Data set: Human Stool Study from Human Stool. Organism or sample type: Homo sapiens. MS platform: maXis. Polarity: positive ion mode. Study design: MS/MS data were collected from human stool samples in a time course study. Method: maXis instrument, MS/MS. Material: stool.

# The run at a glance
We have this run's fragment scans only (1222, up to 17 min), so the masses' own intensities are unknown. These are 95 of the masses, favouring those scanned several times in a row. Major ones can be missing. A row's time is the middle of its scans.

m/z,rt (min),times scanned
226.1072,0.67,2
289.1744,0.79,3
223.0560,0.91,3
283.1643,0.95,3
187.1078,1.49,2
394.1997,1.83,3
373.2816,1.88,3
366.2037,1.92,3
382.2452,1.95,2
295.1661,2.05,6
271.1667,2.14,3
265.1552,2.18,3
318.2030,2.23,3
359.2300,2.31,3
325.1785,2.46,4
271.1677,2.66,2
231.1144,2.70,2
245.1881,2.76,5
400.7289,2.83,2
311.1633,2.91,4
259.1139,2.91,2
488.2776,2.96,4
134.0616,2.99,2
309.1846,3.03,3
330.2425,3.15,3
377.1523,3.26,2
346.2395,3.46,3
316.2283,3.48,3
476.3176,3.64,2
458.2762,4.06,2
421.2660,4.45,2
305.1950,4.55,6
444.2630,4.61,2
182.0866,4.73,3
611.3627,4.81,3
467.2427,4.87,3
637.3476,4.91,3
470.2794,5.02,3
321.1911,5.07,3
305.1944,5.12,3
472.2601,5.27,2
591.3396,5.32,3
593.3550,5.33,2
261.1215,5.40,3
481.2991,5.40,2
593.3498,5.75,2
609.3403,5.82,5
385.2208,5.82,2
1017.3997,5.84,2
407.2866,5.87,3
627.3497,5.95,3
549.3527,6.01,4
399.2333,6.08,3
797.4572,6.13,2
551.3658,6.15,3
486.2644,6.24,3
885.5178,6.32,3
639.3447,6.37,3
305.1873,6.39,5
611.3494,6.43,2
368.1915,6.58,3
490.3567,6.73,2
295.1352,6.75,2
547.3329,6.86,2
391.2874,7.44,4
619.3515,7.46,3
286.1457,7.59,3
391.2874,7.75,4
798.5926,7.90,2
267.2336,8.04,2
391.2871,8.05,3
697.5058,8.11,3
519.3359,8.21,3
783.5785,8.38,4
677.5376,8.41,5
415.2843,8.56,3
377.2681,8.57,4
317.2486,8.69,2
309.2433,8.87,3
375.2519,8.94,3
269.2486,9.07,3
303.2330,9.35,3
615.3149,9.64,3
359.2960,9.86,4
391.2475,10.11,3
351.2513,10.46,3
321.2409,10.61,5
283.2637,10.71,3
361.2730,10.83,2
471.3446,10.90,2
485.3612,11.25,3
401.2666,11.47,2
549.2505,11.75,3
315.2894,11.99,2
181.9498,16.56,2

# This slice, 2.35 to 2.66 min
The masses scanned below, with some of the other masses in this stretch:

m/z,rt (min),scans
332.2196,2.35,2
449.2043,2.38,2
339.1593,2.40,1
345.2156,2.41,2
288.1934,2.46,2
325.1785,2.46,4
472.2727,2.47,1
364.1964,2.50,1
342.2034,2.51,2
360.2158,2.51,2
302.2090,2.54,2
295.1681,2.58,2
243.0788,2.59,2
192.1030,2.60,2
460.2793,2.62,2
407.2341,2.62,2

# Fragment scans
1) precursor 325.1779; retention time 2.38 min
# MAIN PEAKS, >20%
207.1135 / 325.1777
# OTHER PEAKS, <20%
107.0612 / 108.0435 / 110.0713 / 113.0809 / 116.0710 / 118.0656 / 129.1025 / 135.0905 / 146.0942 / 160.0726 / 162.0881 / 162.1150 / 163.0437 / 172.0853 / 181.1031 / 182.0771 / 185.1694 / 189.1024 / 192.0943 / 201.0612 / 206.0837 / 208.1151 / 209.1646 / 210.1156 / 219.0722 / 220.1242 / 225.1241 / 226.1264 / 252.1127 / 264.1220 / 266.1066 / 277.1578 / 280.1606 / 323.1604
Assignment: Best ion formula, uncertain: C16H25N2O5+. A better scan would help confirm this.
Assigned peaks: 325.1777 C16H25N2O5+ precursor; 264.1220 C14H18NO4+ (loss of C2H7NO); 225.1241 C11H17N2O3+; 207.1135 C11H15N2O2+; 189.1024 C11H13N2O+; 129.1025 C6H13N2O+; 118.0656 C8H8N+; 116.0710 C5H10NO2+; 108.0435 C6H6NO+; 107.0612 C6H7N2+

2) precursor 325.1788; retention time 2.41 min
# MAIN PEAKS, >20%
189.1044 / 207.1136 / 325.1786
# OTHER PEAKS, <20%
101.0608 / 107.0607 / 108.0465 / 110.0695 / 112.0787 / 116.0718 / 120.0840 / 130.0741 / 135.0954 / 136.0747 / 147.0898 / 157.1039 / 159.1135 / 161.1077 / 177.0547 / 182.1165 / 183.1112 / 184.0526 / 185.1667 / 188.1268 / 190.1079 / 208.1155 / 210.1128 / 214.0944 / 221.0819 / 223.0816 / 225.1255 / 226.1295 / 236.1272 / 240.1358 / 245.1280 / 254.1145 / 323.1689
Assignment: Best ion formula, uncertain: C16H25N2O5+.
Assigned peaks: 325.1786 C16H25N2O5+ precursor; 221.0819 C12H13O4+; 210.1128 C11H16NO3+; 207.1136 C11H15N2O2+; 182.1165 C10H16NO2+; 161.1077 C10H13N2+; 136.0747 C8H10NO+; 116.0718 C5H10NO2+; 107.0607 C6H7N2+; 101.0608 C5H9O2+

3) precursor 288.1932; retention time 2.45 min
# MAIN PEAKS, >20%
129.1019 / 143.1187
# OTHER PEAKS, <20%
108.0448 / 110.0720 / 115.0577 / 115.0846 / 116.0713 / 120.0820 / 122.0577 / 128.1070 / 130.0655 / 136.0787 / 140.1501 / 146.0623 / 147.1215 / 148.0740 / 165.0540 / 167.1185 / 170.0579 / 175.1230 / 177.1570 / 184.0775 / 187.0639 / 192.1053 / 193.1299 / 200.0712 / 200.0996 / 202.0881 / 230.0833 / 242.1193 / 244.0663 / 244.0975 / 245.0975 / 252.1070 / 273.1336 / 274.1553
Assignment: Likely formula C13H25N3O4 ([M+H]+, ion C13H26N3O4+). A better scan would help confirm this.
Assigned peaks: 175.1230 C11H15N2+; 170.0579 C8H10O4+•; 167.1185 C9H15N2O+; 143.1187 C7H15N2O+; 130.0655 C9H8N+; 129.1019 C6H13N2O+; 128.1070 C7H14NO+; 120.0820 C8H10N+; 116.0713 C5H10NO2+; 110.0720 C5H8N3+; 108.0448 C6H6NO+

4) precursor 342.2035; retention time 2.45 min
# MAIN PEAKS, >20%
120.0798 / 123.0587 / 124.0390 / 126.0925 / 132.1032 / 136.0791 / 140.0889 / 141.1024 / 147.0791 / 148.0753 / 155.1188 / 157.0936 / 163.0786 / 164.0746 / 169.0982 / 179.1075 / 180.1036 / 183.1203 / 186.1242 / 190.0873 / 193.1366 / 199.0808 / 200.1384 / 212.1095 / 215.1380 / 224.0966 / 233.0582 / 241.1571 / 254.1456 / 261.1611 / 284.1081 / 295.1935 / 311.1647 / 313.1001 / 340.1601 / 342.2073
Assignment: Best ion formula, uncertain: C16H28N3O5+. Another ion of the same compound would help confirm this.

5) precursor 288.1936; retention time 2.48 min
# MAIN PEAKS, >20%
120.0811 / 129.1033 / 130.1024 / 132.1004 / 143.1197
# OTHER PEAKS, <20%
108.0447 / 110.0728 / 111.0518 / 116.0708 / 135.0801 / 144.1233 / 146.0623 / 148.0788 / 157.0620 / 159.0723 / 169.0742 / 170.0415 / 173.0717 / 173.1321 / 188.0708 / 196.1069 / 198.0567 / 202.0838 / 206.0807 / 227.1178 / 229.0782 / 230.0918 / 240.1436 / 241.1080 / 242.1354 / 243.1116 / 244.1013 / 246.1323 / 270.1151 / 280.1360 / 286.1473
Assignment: Likely formula C13H25N3O4 ([M+H]+, ion C13H26N3O4+).

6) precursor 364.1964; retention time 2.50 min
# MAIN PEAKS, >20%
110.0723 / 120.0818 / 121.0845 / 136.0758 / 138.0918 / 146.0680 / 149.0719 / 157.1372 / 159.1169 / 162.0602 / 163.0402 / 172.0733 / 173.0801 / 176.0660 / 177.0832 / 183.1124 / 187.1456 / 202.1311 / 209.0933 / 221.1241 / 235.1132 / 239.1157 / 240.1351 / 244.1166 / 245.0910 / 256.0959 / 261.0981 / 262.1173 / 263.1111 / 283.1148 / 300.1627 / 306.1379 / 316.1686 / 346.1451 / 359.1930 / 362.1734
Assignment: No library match. Formula: undetermined. Low-mass fragments fit 159.1169 C12H15+, 120.0818 C8H10N+.

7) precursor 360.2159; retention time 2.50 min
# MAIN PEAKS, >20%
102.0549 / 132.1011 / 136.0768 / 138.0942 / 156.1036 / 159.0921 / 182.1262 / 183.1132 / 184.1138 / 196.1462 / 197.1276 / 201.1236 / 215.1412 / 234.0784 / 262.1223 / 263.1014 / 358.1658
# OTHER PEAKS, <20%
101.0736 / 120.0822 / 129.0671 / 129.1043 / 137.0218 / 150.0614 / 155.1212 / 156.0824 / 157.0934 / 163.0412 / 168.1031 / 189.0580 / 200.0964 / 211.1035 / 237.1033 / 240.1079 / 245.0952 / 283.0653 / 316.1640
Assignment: Likely formula C16H29N3O6 ([M+H]+, ion C16H30N3O6+). A better scan would help confirm this.
Assigned peaks: 316.1640 C14H24N2O6+•; 215.1412 C13H17N3+•; 201.1236 C9H17N2O3+; 197.1276 C10H17N2O2+; 183.1132 C9H15N2O2+; 168.1031 C9H14NO2+; 159.0921 C10H11N2+; 137.0218 C5H3N3O2+•; 136.0768 C8H10NO+; 132.1011 C6H14NO2+; 129.0671 C5H9N2O2+; 102.0549 C4H8NO2+

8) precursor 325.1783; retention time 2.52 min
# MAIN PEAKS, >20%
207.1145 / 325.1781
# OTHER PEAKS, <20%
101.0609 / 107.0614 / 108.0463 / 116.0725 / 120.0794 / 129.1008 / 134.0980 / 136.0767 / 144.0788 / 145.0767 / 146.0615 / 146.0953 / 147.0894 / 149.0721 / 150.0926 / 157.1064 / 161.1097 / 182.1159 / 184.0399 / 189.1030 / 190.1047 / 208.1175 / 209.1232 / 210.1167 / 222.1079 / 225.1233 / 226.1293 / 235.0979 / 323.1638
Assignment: Best ion formula, uncertain: C16H25N2O5+. A better scan would help confirm this.
Assigned peaks: 325.1781 C16H25N2O5+ precursor; 225.1233 C11H17N2O3+; 207.1145 C11H15N2O2+; 189.1030 C11H13N2O+; 107.0614 C6H7N2+; 101.0609 C5H9O2+

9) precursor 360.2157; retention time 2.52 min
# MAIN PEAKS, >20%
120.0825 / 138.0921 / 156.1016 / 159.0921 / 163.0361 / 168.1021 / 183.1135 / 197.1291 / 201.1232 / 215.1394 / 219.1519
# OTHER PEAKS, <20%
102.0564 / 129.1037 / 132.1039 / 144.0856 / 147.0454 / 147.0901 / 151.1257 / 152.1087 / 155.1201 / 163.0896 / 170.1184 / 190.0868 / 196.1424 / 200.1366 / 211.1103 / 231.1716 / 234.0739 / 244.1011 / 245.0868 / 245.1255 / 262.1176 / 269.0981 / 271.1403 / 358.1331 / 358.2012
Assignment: Likely formula C16H29N3O6 ([M+H]+, ion C16H30N3O6+). A better scan would help confirm this.
Assigned peaks: 271.1403 C13H21NO5+•; 262.1176 C13H16N3O3+; 234.0739 C7H12N3O6+; 231.1716 C11H23N2O3+; 215.1394 C10H19N2O3+; 201.1232 C9H17N2O3+; 197.1291 C10H17N2O2+; 190.0868 C11H12NO2+; 183.1135 C9H15N2O2+; 170.1184 C9H16NO2+; 168.1021 C9H14NO2+; 163.0361 C4H7N2O5+; 159.0921 C10H11N2+; 156.1016 C8H14NO2+; 147.0454 C9H7O2+; 138.0921 C8H12NO+

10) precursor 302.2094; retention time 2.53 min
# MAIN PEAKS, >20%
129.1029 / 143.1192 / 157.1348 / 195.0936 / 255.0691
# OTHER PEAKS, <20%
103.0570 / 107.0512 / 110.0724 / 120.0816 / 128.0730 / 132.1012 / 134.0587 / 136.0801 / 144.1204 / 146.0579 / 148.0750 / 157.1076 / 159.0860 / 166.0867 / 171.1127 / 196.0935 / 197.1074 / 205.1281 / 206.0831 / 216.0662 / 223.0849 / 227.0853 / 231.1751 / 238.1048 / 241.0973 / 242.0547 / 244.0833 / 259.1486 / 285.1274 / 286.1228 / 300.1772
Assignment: Best ion formula, uncertain: C14H28N3O4+. A better scan would help confirm this. Some main peaks are unassigned, so the spectrum may be mixed.

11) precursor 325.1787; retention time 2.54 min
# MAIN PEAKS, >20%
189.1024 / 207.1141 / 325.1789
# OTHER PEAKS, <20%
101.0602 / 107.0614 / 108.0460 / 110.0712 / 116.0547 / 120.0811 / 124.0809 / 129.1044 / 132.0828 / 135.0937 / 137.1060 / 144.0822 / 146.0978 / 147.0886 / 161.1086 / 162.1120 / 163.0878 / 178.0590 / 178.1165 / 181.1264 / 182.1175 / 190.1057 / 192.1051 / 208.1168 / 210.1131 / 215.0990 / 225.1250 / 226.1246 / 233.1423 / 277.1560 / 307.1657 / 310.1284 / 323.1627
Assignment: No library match. Tentative formulas, best first: C16H25N2O5+, score 0.11.

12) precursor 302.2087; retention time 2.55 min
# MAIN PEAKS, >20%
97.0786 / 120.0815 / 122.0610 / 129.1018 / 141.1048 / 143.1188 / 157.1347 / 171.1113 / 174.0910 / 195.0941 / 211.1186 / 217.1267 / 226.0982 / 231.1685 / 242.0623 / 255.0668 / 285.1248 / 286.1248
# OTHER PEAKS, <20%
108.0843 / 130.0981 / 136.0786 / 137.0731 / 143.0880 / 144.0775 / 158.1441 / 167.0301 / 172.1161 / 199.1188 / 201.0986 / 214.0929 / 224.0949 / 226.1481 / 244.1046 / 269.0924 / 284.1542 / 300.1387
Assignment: Best ion formula, uncertain: C14H28N3O4+. A better scan would help confirm this.

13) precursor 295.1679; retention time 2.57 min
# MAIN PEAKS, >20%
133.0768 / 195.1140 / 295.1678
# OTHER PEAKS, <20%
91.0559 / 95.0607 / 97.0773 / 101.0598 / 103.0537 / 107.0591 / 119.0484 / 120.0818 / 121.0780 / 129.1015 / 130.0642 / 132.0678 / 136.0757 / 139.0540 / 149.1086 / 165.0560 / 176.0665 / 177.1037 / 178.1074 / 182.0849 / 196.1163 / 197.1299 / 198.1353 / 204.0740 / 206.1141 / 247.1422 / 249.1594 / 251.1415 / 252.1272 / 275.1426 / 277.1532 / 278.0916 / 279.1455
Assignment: Best ion formula, uncertain: C15H23N2O4+.
Assigned peaks: 295.1678 C15H23N2O4+ precursor; 197.1299 C10H17N2O2+ (loss of C5H6O2); 195.1140 C10H15N2O2+; 177.1037 C10H13N2O+; 149.1086 C9H13N2+; 136.0757 C8H10NO+; 133.0768 C8H9N2+; 120.0818 C8H10N+; 101.0598 C5H9O2+; 95.0607 C5H7N2+

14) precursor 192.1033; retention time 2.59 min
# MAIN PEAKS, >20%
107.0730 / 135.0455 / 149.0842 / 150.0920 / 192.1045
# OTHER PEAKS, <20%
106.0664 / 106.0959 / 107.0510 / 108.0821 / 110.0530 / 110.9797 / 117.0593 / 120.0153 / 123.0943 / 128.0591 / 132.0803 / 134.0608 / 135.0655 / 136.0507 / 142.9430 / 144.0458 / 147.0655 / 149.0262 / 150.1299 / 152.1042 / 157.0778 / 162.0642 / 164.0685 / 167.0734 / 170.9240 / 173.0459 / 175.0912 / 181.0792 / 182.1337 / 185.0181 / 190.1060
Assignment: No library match. Tentative formulas, best first: C11H14NO2+, score 0.89. If right, neutral C11H13NO2, [M+H]+. If C11H14NO2+: fragment formulas: 150.0920 C9H12NO+, 134.0608 C8H8NO+, 132.0803 C9H10N+. Mass differences fit C2H2O to 150.0920.

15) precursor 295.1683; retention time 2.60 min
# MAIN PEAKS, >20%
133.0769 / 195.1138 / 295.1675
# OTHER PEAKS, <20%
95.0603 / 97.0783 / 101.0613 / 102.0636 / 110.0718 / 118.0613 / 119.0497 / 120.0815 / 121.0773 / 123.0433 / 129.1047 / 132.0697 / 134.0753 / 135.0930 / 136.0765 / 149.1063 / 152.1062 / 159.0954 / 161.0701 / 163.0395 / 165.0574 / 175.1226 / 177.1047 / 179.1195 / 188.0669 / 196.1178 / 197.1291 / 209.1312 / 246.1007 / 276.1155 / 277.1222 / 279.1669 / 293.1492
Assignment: Best ion formula, uncertain: C15H23N2O4+.
Assigned peaks: 295.1675 C15H23N2O4+ precursor; 197.1291 C10H17N2O2+ (loss of C5H6O2); 195.1138 C10H15N2O2+; 149.1063 C9H13N2+; 136.0765 C8H10NO+; 133.0769 C8H9N2+; 121.0773 C7H9N2+; 120.0815 C8H10N+; 95.0603 C5H7N2+

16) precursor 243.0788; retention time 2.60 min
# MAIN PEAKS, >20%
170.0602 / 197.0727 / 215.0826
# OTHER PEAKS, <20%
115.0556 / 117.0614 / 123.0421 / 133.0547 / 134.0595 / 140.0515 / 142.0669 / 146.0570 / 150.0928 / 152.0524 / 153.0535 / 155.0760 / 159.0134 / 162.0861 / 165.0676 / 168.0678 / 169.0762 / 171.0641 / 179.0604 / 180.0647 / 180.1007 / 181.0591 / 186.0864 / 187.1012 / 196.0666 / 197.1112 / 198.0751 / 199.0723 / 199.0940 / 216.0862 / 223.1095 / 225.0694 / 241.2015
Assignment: Composition C13H11N2O3+; not identified further. A better scan would help confirm this.

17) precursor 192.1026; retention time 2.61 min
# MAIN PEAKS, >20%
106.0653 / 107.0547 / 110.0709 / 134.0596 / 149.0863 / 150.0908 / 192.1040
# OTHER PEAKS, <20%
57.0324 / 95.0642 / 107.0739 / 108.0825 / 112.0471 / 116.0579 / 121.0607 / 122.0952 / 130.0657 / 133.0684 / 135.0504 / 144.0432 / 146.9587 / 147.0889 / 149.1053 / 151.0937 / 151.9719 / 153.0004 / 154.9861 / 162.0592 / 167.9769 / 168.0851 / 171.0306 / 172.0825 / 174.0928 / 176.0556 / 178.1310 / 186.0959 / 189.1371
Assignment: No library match. Formula: undetermined. Mass differences fit H2O to 174.0928, C2H2O to 150.0908. Low-mass fragments fit 130.0657 C9H8N+, 106.0653 C7H8N+, 57.0324 C3H5O+.

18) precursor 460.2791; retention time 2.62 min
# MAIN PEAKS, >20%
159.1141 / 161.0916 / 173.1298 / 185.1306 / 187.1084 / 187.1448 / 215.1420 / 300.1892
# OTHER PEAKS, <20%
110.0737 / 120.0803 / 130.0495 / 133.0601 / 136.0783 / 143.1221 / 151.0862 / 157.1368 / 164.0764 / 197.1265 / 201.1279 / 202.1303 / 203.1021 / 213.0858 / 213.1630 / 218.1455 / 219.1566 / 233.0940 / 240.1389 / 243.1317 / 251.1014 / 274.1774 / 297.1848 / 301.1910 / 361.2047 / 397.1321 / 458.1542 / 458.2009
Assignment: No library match. Formula: undetermined. Low-mass fragments fit 161.0916 C6H13N2O3+, 130.0495 C5H8NO3+, 120.0803 C8H10N+.

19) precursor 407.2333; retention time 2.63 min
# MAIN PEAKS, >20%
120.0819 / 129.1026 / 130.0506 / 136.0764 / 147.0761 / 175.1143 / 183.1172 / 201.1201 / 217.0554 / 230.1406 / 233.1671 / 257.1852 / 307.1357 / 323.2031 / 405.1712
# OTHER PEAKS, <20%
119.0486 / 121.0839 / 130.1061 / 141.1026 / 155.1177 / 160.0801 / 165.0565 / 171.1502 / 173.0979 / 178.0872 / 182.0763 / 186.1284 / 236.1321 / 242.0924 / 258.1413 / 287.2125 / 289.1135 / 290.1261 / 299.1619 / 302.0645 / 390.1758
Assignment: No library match. Formula: undetermined. Low-mass fragments fit 171.1502 C9H19N2O+, 147.0761 C5H11N2O3+, 136.0764 C8H10NO+, 130.0506 C5H8NO3+, 120.0819 C8H10N+.

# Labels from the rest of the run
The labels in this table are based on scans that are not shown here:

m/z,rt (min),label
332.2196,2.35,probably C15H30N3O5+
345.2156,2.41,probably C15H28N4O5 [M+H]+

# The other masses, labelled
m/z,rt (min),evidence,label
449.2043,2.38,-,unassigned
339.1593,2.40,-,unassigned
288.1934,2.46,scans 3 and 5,probably C13H25N3O4 [M+H]+
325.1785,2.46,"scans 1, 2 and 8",tentatively C16H25N2O5+
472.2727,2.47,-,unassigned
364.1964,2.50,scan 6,unassigned
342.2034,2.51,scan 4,tentatively C16H28N3O5+
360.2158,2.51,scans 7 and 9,probably C16H29N3O6 [M+H]+
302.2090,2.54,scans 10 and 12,tentatively C14H28N3O4+ (the spectrum may be mixed)
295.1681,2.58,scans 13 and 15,tentatively C15H23N2O4+
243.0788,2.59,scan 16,probably C13H11N2O3+
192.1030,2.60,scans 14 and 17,unassigned
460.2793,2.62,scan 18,unassigned
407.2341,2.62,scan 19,unassigned